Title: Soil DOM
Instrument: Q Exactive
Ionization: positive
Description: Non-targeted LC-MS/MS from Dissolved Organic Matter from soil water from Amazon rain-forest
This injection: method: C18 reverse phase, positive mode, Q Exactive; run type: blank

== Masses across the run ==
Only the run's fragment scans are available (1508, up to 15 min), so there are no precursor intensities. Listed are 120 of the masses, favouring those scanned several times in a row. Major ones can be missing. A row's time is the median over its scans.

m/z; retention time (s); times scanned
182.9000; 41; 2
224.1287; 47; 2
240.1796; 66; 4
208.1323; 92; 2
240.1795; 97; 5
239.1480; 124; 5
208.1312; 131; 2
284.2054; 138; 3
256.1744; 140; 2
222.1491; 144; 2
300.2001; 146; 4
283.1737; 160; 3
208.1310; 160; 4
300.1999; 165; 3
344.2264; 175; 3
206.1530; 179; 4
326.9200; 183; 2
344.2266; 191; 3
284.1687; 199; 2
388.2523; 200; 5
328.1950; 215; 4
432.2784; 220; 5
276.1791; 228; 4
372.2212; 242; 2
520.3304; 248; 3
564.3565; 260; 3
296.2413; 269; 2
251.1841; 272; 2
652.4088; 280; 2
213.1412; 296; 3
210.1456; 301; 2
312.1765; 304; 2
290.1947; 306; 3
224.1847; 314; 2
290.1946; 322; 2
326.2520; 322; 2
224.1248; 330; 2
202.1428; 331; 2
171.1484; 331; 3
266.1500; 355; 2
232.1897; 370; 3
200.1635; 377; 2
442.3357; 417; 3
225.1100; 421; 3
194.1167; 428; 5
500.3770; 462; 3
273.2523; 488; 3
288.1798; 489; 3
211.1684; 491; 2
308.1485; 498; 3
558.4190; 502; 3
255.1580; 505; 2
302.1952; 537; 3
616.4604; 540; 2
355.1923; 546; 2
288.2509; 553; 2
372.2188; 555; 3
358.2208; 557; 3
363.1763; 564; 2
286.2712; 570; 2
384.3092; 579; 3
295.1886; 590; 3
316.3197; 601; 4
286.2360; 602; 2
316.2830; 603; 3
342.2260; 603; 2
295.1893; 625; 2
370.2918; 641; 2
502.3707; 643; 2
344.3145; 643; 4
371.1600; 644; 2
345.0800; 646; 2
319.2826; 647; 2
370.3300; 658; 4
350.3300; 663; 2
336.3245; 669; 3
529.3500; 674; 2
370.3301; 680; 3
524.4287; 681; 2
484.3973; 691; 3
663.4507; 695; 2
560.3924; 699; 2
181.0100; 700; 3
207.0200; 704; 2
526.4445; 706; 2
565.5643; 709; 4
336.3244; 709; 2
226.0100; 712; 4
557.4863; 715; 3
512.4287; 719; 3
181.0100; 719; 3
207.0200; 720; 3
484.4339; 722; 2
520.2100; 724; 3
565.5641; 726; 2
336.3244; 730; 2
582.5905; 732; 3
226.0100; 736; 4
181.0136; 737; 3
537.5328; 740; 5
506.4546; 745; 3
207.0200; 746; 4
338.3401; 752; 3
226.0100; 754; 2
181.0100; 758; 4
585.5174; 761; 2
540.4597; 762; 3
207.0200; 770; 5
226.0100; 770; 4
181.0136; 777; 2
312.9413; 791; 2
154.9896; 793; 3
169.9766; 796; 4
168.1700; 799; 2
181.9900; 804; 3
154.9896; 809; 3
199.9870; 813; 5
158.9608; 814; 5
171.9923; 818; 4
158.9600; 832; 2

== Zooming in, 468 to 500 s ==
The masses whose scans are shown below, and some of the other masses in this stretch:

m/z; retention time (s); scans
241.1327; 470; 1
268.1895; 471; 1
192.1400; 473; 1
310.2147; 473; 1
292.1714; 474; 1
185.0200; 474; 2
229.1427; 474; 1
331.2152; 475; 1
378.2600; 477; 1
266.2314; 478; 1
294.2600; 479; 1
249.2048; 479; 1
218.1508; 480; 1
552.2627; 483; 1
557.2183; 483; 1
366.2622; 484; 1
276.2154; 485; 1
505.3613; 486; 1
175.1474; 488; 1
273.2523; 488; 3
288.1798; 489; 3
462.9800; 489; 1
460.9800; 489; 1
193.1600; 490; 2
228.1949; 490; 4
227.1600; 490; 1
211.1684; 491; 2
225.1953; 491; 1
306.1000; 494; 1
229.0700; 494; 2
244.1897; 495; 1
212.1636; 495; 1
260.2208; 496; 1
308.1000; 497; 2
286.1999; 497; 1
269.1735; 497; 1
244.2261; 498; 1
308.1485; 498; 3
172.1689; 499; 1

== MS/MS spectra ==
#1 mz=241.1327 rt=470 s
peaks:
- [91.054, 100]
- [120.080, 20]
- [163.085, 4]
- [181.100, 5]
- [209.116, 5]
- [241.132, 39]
Tentatively 1,3-Dibenzylurea, O=C(NCc1ccccc1)NCc1ccccc1 (C15H16N2O, [M+H]+). Likely class: Benzene and substituted derivatives.
Ranked candidates for C15H16N2O [M+H]+:
- 0.52 1,3-Dibenzylurea, O=C(NCc1ccccc1)NCc1ccccc1
- 0.48 other
Peaks:
- 91.054 = C7H7+
- 120.080 = C8H10N+
- 181.100 = C14H13+
- 241.132 = C15H17N2O+ (precursor)

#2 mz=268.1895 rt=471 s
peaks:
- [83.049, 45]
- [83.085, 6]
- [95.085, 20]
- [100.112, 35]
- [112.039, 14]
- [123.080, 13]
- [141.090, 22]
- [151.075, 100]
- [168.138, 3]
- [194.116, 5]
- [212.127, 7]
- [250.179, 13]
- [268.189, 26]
Likely formula C15H25NO3 ([M+H]+, ion C15H26NO3+).
Ranked candidates for C15H25NO3 [M+H]+:
- 0.12 CC(C)=CC(=O)CC(C)(O)C(=O)NC1CCCCC1 (in silico)
- 0.88 other
Peaks:
- 83.049 = C5H7O+
- 83.085 = C6H11+
- 95.085 = C7H11+
- 100.112 = C6H14N+
- 112.039 = C5H6NO2+
- 123.080 = C8H11O+
- 141.090 = C8H13O2+
- 151.075 = C9H11O2+
- 194.116 = C11H16NO2+
- 212.127 = C11H18NO3+
- 250.179 = C15H24NO2+
- 268.189 = C15H26NO3+ (precursor)

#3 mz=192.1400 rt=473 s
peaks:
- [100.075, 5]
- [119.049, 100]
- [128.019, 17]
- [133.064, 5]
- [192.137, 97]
Ion formula C12H18NO+; adduct and structure open.
Peaks:
- 100.075 = C5H10NO+
- 119.049 = C8H7O+
- 133.064 = C9H9O+
- 192.137 = C12H18NO+ (precursor)

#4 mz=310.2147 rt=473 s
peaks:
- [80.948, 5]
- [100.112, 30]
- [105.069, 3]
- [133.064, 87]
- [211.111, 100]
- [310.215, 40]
Likely formula C21H27NO ([M+H]+, ion C21H28NO+).
Peaks:
- 100.112 = C6H14N+
- 133.064 = C9H9O+
- 211.111 = C15H15O+
- 310.215 = C21H28NO+ (precursor)

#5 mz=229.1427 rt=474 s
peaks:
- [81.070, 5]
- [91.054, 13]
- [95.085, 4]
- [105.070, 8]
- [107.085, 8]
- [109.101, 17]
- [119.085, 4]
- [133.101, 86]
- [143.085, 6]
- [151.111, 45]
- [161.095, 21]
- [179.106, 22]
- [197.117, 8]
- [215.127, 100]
Likely formula C12H20O4 ([M+H]+, ion C12H21O4+).
Peaks:
- 81.070 = C6H9+
- 91.054 = C7H7+
- 95.085 = C7H11+
- 105.070 = C8H9+
- 107.085 = C8H11+
- 109.101 = C8H13+
- 119.085 = C9H11+
- 133.101 = C10H13+
- 143.085 = C11H11+
- 151.111 = C10H15O+
- 161.095 = C11H13O+
- 179.106 = C11H15O2+
- 197.117 = C11H17O3+
- 215.127 = C11H19O4+

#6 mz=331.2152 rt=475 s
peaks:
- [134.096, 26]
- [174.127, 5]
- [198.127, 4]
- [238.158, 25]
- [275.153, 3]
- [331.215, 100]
Ion formula C23H27N2+; adduct and structure open.
Peaks:
- 134.096 = C9H12N+
- 174.127 = C12H16N+
- 198.127 = C14H16N+
- 238.158 = C17H20N+
- 275.153 = C19H19N2+
- 331.215 = C23H27N2+ (precursor)

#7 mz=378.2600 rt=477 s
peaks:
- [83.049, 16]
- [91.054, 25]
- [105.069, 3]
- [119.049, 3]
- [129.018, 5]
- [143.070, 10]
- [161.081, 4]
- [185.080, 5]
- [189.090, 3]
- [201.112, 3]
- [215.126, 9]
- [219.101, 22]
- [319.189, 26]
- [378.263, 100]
Small ions: 161.081 C8H9N4+, 143.070 C7H11O3+, 129.018 C5H5O4+, 105.069 C8H9+, 91.054 C7H7+, 83.049 C5H7O+.

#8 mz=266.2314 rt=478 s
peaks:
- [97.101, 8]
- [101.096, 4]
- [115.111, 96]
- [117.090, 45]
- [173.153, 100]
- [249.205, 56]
[M+NH4]+ of C13H28O4, probably Tri(propylene glycol) butyl ether, CCCCOCC(C)OCC(C)OCC(C)O. Likely class: Organooxygen compounds.
Ranked candidates for C13H28O4 [M+NH4]+:
- 0.71 Tri(propylene glycol) butyl ether, CCCCOCC(C)OCC(C)OCC(C)O
- 0.08 3-[3-(3-butoxypropoxy)propoxy]propan-1-ol, CCCCOCCCOCCCOCCCO
- 0.21 other
Peaks:
- 97.101 = C7H13+
- 101.096 = C6H13O+
- 115.111 = C7H15O+ (piece *C(C)COCCCC)
- 117.090 = C6H13O2+ (piece *CC(C)OCC(C)O)
- 173.153 = C10H21O2+ (piece *C(C)COC(C)COCCCC)
- 249.205 = C13H29O4+

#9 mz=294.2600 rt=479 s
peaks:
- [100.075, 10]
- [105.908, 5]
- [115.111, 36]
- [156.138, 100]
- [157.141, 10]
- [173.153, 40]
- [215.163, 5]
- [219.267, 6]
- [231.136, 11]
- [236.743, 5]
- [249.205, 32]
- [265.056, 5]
No annotation.

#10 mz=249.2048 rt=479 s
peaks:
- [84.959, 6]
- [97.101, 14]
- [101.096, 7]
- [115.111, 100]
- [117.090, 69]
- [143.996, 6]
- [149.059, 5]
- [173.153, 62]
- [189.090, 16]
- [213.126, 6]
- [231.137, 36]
Elutes with scan 8, and together they fit one molecule, C13H28O4, as [M+NH4]+ there and [M+H]+ here. The ion is then C13H29O4+.
Peaks:
- 97.101 = C7H13+
- 101.096 = C6H13O+
- 115.111 = C7H15O+
- 117.090 = C6H13O2+
- 173.153 = C10H21O2+

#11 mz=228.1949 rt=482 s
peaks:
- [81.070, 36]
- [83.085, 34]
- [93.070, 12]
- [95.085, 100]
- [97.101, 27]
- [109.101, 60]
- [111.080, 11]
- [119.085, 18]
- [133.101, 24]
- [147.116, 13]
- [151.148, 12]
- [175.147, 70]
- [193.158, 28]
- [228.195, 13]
Ion formula C13H26NO2+; adduct and structure open. Likely class: Fatty Acyls.
Peaks:
- 81.070 = C6H9+
- 83.085 = C6H11+
- 93.070 = C7H9+
- 95.085 = C7H11+
- 97.101 = C7H13+
- 109.101 = C8H13+
- 111.080 = C7H11O+
- 119.085 = C9H11+
- 133.101 = C10H13+
- 147.116 = C11H15+
- 151.148 = C11H19+
- 175.147 = C13H19+
- 193.158 = C13H21O+
- 228.195 = C13H26NO2+ (precursor)

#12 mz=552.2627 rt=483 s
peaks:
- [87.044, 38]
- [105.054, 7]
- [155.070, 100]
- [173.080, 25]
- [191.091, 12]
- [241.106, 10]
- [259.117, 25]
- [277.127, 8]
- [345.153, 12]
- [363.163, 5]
[M+NH4]+ of C24H38O13, probably CC(O)CC(=O)OC(C)CC(=O)OC(C)CC(=O)OC(C)CC(=O)OC(C)CC(=O)OC(C)CC(=O)O. Likely class: Carboxylic acids and derivatives.
Ranked candidates for C24H38O13 [M+NH4]+:
- 0.76 CC(O)CC(=O)OC(C)CC(=O)OC(C)CC(=O)OC(C)CC(=O)OC(C)CC(=O)OC(C)CC(=O)O
- 0.24 other
Peaks:
- 87.044 = C4H7O2+
- 105.054 = C4H9O3+
- 155.070 = C8H11O3+
- 173.080 = C8H13O4+
- 191.091 = C8H15O5+
- 241.106 = C12H17O5+
- 259.117 = C12H19O6+
- 277.127 = C12H21O7+
- 345.153 = C16H25O8+
- 363.163 = C16H27O9+

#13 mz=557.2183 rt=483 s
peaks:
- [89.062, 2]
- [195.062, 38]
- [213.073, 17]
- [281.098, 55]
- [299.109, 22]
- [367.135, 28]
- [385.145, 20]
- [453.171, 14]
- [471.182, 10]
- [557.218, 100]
Appears at about the same time as scan 12, and the two masses fit one molecule, C24H38O13, as [M+NH4]+ there and [M+Na]+ here. [M+Na]+ of C24H38O13, probably CC(O)CC(=O)OC(C)CC(=O)OC(C)CC(=O)OC(C)CC(=O)OC(C)CC(=O)OC(C)CC(=O)O. Likely class: Carboxylic acids and derivatives.
Ranked candidates for C24H38O13 [M+Na]+:
- 0.79 CC(O)CC(=O)OC(C)CC(=O)OC(C)CC(=O)OC(C)CC(=O)OC(C)CC(=O)OC(C)CC(=O)O
- 0.21 other
Peaks:
- 195.062 = C8H12NaO4+
- 213.073 = C8H14NaO5+
- 281.098 = C12H18NaO6+
- 299.109 = C12H20NaO7+
- 367.135 = C16H24NaO8+
- 385.145 = C16H26NaO9+
- 453.171 = C20H30NaO10+
- 471.182 = C20H32NaO11+
- 557.218 = C24H38NaO13+ (precursor)

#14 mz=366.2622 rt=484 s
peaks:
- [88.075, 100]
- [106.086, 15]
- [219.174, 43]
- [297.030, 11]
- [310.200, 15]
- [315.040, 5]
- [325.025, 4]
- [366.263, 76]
Ion formula C21H36NO4+; adduct and structure open.
Peaks:
- 88.075 = C4H10NO+
- 106.086 = C4H12NO2+
- 219.174 = C15H23O+
- 310.200 = C17H28NO4+
- 366.263 = C21H36NO4+ (precursor)

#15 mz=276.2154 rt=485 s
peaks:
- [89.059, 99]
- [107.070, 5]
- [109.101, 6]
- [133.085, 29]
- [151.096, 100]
Best ion formula, uncertain: C14H30NO4+.
Peaks:
- 107.070 = C4H11O3+
- 109.101 = C8H13+
- 151.096 = C6H15O4+

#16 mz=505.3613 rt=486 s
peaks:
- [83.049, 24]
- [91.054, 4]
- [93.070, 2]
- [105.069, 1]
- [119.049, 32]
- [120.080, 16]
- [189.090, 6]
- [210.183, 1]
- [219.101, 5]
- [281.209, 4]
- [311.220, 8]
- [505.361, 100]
Best ion formula, uncertain: C29H49N2O5+.
Peaks:
- 83.049 = C5H7O+
- 91.054 = C7H7+
- 93.070 = C7H9+
- 119.049 = C8H7O+
- 120.080 = C8H10N+
- 189.090 = C12H13O2+
- 219.101 = C13H15O3+
- 311.220 = C18H31O4+
- 505.361 = C29H49N2O5+ (precursor)

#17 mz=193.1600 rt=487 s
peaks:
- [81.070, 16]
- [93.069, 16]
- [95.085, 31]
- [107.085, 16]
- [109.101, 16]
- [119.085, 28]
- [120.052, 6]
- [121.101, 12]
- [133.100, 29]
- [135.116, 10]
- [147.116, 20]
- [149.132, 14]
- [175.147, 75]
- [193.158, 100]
Ion formula C13H21O+; adduct and structure open.
Peaks:
- 81.070 = C6H9+
- 93.069 = C7H9+
- 95.085 = C7H11+
- 107.085 = C8H11+
- 109.101 = C8H13+
- 119.085 = C9H11+
- 121.101 = C9H13+
- 133.100 = C10H13+
- 135.116 = C10H15+
- 147.116 = C11H15+
- 149.132 = C11H17+
- 175.147 = C13H19+
- 193.158 = C13H21O+ (precursor)

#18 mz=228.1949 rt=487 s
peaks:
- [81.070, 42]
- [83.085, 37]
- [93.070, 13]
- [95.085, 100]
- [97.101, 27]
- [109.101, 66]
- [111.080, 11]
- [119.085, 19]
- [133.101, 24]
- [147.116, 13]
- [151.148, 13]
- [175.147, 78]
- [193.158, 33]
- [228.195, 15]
Ion formula C13H26NO2+; adduct and structure open. Likely class: Fatty Acyls.
Peaks:
- 81.070 = C6H9+
- 83.085 = C6H11+
- 93.070 = C7H9+
- 95.085 = C7H11+
- 97.101 = C7H13+
- 109.101 = C8H13+
- 111.080 = C7H11O+
- 119.085 = C9H11+
- 133.101 = C10H13+
- 147.116 = C11H15+
- 151.148 = C11H19+
- 175.147 = C13H19+
- 193.158 = C13H21O+
- 228.195 = C13H26NO2+ (precursor)

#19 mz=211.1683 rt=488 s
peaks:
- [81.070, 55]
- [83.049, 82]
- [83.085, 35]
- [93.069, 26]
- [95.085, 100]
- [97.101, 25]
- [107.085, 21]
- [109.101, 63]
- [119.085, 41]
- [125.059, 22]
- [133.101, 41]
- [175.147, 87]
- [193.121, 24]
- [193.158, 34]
Ion formula C13H23O2+; adduct and structure open.
Peaks:
- 81.070 = C6H9+
- 83.049 = C5H7O+
- 83.085 = C6H11+
- 93.069 = C7H9+
- 95.085 = C7H11+
- 97.101 = C7H13+
- 107.085 = C8H11+
- 109.101 = C8H13+
- 125.059 = C7H9O2+
- 133.101 = C10H13+
- 175.147 = C13H19+
- 193.158 = C13H21O+

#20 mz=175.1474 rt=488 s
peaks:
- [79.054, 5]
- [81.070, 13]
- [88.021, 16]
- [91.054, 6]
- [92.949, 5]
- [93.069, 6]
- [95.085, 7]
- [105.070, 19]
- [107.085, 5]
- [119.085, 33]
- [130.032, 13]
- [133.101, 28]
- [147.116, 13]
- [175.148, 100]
Ion formula C13H19+; adduct and structure open.
Ranked candidates for C13H20O [M+H-H2O]+:
- 0.12 2,5,5-trimethyl-1,3,6,7-tetrahydronaphthalen-2-ol, CC1(O)CC=C2C(=CCCC2(C)C)C1
- 0.03 CC1=CC2=CC(O)CC(C)(C)C2CC1 (in silico)
- 0.85 other
Peaks:
- 79.054 = C6H7+
- 81.070 = C6H9+
- 91.054 = C7H7+
- 93.069 = C7H9+
- 95.085 = C7H11+
- 105.070 = C8H9+
- 107.085 = C8H11+
- 119.085 = C9H11+
- 133.101 = C10H13+
- 147.116 = C11H15+
- 175.148 = C13H19+ (precursor)

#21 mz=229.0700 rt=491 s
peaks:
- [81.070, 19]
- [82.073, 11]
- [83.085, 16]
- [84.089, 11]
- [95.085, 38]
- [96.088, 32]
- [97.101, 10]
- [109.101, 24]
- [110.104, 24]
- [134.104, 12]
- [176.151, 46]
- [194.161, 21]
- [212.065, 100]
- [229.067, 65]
Small ions: 95.085 C7H11+, 83.085 C6H11+, 81.070 C6H9+.

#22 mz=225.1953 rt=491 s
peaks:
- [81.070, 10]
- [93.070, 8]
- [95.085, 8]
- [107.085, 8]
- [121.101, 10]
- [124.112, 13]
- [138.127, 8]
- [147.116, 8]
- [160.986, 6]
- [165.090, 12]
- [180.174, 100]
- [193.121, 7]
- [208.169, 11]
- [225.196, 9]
Likely formula C13H24N2O ([M+H]+, ion C13H25N2O+).
Peaks:
- 81.070 = C6H9+
- 93.070 = C7H9+
- 95.085 = C7H11+
- 107.085 = C8H11+
- 121.101 = C9H13+
- 124.112 = C8H14N+
- 138.127 = C9H16N+
- 147.116 = C11H15+
- 180.174 = C12H22N+
- 208.169 = C13H22NO+
- 225.196 = C13H25N2O+ (precursor)

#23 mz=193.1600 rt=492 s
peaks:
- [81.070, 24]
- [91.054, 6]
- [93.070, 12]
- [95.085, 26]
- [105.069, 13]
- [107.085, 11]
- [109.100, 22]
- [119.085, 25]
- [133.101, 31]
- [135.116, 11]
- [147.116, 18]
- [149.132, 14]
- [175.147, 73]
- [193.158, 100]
Ion formula C13H21O+; adduct and structure open.
Peaks:
- 81.070 = C6H9+
- 91.054 = C7H7+
- 93.070 = C7H9+
- 95.085 = C7H11+
- 105.069 = C8H9+
- 107.085 = C8H11+
- 109.100 = C8H13+
- 119.085 = C9H11+
- 133.101 = C10H13+
- 135.116 = C10H15+
- 147.116 = C11H15+
- 149.132 = C11H17+
- 175.147 = C13H19+
- 193.158 = C13H21O+ (precursor)

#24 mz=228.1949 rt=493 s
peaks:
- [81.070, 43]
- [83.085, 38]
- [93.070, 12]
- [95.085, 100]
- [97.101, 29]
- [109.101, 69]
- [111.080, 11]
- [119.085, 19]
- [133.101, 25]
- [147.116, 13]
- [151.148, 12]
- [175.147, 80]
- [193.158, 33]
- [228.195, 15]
Ion formula C13H26NO2+; adduct and structure open. Likely class: Fatty Acyls.
Peaks:
- 81.070 = C6H9+
- 83.085 = C6H11+
- 93.070 = C7H9+
- 95.085 = C7H11+
- 97.101 = C7H13+
- 109.101 = C8H13+
- 111.080 = C7H11O+
- 119.085 = C9H11+
- 133.101 = C10H13+
- 147.116 = C11H15+
- 151.148 = C11H19+
- 175.147 = C13H19+
- 193.158 = C13H21O+
- 228.195 = C13H26NO2+ (precursor)

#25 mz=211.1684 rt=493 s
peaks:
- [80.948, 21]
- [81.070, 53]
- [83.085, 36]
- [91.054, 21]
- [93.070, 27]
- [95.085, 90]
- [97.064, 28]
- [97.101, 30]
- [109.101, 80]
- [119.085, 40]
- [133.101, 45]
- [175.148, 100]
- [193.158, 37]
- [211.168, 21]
Ion formula C13H23O2+; adduct and structure open.
Peaks:
- 81.070 = C6H9+
- 83.085 = C6H11+
- 91.054 = C7H7+
- 93.070 = C7H9+
- 95.085 = C7H11+
- 97.064 = C6H9O+
- 97.101 = C7H13+
- 109.101 = C8H13+
- 133.101 = C10H13+
- 175.148 = C13H19+
- 193.158 = C13H21O+
- 211.168 = C13H23O2+ (precursor)

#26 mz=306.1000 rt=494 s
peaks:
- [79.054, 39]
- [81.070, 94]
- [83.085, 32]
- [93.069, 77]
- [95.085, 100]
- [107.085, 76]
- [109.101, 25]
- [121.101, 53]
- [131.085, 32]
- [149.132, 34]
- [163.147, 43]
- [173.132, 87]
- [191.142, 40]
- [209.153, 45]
Tentative formulas, best first: C14H22Cl2NO2+ 0.15. Small ions: 173.132 C13H17+, 149.132 C11H17+, 131.085 C10H11+, 121.101 C9H13+, 109.101 C8H13+, 107.085 C8H11+, 95.085 C7H11+, 93.069 C7H9+, 83.085 C6H11+, 81.070 C6H9+, 79.054 C6H7+.

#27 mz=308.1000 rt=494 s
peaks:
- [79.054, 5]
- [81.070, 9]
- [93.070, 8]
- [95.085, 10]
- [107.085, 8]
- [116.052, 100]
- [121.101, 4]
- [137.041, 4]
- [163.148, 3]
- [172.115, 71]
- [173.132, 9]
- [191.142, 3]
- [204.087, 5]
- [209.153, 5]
Small ions: 107.085 C8H11+, 95.085 C7H11+, 93.070 C7H9+, 81.070 C6H9+.

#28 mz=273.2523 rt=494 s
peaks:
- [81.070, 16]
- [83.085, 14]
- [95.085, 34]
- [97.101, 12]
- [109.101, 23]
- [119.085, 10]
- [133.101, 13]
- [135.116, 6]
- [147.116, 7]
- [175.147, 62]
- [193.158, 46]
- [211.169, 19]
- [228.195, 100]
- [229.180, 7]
Ion formula C15H33N2O2+; adduct and structure open. This ion alone may not settle the call.
Peaks:
- 81.070 = C6H9+
- 83.085 = C6H11+
- 95.085 = C7H11+
- 97.101 = C7H13+
- 109.101 = C8H13+
- 119.085 = C9H11+
- 133.101 = C10H13+
- 135.116 = C10H15+
- 147.116 = C11H15+
- 228.195 = C13H26NO2+

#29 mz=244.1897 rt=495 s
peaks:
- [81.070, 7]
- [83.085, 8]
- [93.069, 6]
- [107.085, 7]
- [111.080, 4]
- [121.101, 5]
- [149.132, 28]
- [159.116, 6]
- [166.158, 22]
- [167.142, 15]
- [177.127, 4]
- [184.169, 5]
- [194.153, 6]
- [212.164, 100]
Likely formula C13H25NO3 ([M+H]+, ion C13H26NO3+). Likely class: Fatty Acyls.
Peaks:
- 81.070 = C6H9+
- 83.085 = C6H11+
- 93.069 = C7H9+
- 107.085 = C8H11+
- 111.080 = C7H11O+
- 121.101 = C9H13+
- 149.132 = C11H17+
- 159.116 = C12H15+
- 166.158 = C11H20N+
- 167.142 = C11H19O+
- 177.127 = C12H17O+
- 184.169 = C11H22NO+
- 194.153 = C12H20NO+
- 212.164 = C12H22NO2+

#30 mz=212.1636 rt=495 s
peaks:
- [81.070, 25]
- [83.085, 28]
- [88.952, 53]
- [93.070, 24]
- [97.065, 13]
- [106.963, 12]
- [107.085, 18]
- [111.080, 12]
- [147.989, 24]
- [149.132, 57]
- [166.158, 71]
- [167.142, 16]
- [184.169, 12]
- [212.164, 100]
Ion formula C12H22NO2+; adduct and structure open.
Ranked candidates:
- 0.16 azacyclotridecane-2,13-dione, O=C1CCCCCCCCCCC(=O)N1 as [M+H]+
- 0.09 12-amino-12-oxododecanoic acid, NC(=O)CCCCCCCCCCC(=O)O as [M+H-H2O]+ (in silico)
- 0.75 other
Peaks:
- 81.070 = C6H9+
- 83.085 = C6H11+
- 93.070 = C7H9+
- 97.065 = C6H9O+
- 107.085 = C8H11+
- 111.080 = C7H11O+
- 149.132 = C11H17+
- 166.158 = C11H20N+
- 167.142 = C11H19O+
- 184.169 = C11H22NO+
- 212.164 = C12H22NO2+ (precursor)

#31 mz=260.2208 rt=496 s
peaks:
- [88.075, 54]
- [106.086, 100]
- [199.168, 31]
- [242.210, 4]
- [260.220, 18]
[M+H]+ of C14H29NO3, probably N,N-bis(2-hydroxyethyl)decanamide, CCCCCCCCCC(=O)N(CCO)CCO. Likely class: Fatty Acyls.
Ranked candidates for C14H29NO3 [M+H]+:
- 0.77 N,N-bis(2-hydroxyethyl)decanamide, CCCCCCCCCC(=O)N(CCO)CCO
- 0.23 other
Peaks:
- 88.075 = C4H10NO+
- 106.086 = C4H12NO2+ (piece *N(CCO)CCO)
- 199.168 = C12H23O2+
- 242.210 = C14H28NO2+
- 260.220 = C14H30NO3+ (precursor)

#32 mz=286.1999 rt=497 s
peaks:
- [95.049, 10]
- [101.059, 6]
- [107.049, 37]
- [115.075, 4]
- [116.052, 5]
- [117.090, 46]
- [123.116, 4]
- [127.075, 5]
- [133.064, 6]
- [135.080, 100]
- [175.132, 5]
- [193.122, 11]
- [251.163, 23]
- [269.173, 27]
Ion formula C15H28NO4+; adduct and structure open. Likely class: Phenol ethers.
Peaks:
- 95.049 = C6H7O+
- 101.059 = C5H9O2+
- 107.049 = C7H7O+
- 115.075 = C6H11O2+
- 117.090 = C6H13O2+
- 123.116 = C9H15+
- 127.075 = C7H11O2+
- 133.064 = C9H9O+
- 135.080 = C9H11O+
- 175.132 = C9H19O3+
- 193.122 = C12H17O2+
- 251.163 = C15H23O3+
- 269.173 = C15H25O4+

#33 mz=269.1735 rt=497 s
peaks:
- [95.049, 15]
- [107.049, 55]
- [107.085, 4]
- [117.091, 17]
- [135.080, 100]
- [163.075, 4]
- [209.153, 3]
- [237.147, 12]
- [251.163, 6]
Ion formula C15H25O4+; adduct and structure open. Likely class: Phenol ethers.
Peaks:
- 95.049 = C6H7O+
- 107.049 = C7H7O+
- 117.091 = C6H13O2+
- 135.080 = C9H11O+
- 237.147 = C14H21O3+
- 251.163 = C15H23O3+

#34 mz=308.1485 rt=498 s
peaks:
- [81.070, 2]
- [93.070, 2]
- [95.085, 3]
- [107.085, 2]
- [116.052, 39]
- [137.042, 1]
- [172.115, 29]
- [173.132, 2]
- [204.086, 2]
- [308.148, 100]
Tentative formulas, best first: C17H26NS2+ 0.85. If right, neutral C17H25NS2, [M+H]+. Assuming C17H26NS2+: fragment formulas: 204.086 C9H18NS2+, 173.132 C13H17+, 172.115 C9H18NS+, 116.052 C5H10NS+, 107.085 C8H11+, 95.085 C7H11+, 93.070 C7H9+, 81.070 C6H9+.

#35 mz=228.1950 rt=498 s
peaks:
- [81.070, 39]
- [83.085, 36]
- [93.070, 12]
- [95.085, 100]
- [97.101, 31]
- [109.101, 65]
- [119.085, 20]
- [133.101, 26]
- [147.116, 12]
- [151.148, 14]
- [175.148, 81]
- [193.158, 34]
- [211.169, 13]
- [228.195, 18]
Ion formula C13H26NO2+; adduct and structure open. Likely class: Fatty Acyls.
Peaks:
- 81.070 = C6H9+
- 83.085 = C6H11+
- 93.070 = C7H9+
- 95.085 = C7H11+
- 97.101 = C7H13+
- 109.101 = C8H13+
- 119.085 = C9H11+
- 133.101 = C10H13+
- 147.116 = C11H15+
- 151.148 = C11H19+
- 175.148 = C13H19+
- 193.158 = C13H21O+
- 211.169 = C13H23O2+
- 228.195 = C13H26NO2+ (precursor)

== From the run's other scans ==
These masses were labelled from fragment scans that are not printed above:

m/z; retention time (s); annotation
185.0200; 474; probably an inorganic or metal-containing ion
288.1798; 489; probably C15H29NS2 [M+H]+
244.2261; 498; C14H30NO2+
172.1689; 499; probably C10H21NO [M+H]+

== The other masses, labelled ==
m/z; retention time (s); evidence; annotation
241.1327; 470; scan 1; tentatively 1,3-Dibenzylurea, C15H16N2O [M+H]+
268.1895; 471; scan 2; probably C15H25NO3 [M+H]+
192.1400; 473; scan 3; C12H18NO+
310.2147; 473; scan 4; probably C21H27NO [M+H]+
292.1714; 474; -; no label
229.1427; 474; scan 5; probably C12H20O4 [M+H]+
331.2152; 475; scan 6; C23H27N2+
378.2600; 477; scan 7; no label
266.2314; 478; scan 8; likely Tri(propylene glycol) butyl ether, C13H28O4 [M+NH4]+, usually a lab contaminant
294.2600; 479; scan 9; no label
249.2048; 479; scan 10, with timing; probably [M+H]+ of the molecule that gives 266.2314 (likely Tri(propylene glycol) butyl ether), usually a lab contaminant
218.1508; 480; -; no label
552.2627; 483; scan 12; likely CC(O)CC(=O)OC(C)CC(=O)OC(C)CC(=O)OC(C)CC(=O)OC(C)CC(=O)OC(C)CC(=O)O, C24H38O13 [M+NH4]+, usually a lab contaminant
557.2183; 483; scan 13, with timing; probably [M+Na]+ of the molecule that gives 552.2627 (C24H38O13), usually a lab contaminant
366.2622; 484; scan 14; C21H36NO4+
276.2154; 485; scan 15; tentatively C14H30NO4+
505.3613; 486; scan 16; tentatively C29H49N2O5+
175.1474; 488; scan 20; C13H19+
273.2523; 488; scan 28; probably C15H33N2O2+
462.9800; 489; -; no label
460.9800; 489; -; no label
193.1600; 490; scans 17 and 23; C13H21O+
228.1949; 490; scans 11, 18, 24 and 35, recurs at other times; C13H26NO2+ (perhaps background, or a peak's tail)
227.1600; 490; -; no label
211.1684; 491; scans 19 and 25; C13H23O2+
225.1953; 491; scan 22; probably C13H24N2O [M+H]+
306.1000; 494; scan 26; no label
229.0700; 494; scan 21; no label
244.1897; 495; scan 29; probably C13H25NO3 [M+H]+
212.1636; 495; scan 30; C12H22NO2+
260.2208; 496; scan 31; likely N,N-bis(2-hydroxyethyl)decanamide, C14H29NO3 [M+H]+, usually a lab contaminant
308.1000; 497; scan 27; no label
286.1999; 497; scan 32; C15H28NO4+
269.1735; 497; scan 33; C15H25O4+
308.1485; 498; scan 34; no label

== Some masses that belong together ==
- At 478 s, 2 masses probably come from one molecule, likely Tri(propylene glycol) butyl ether (C13H28O4), usually a lab contaminant: 266.2314 [M+NH4]+ and 249.2048 [M+H]+.
- At 483 s, 2 masses probably come from one molecule, likely CC(O)CC(=O)OC(C)CC(=O)OC(C)CC(=O)OC(C)CC(=O)OC(C)CC(=O)OC(C)CC(=O)O (C24H38O13), usually a lab contaminant: 552.2627 [M+NH4]+ and 557.2183 [M+Na]+.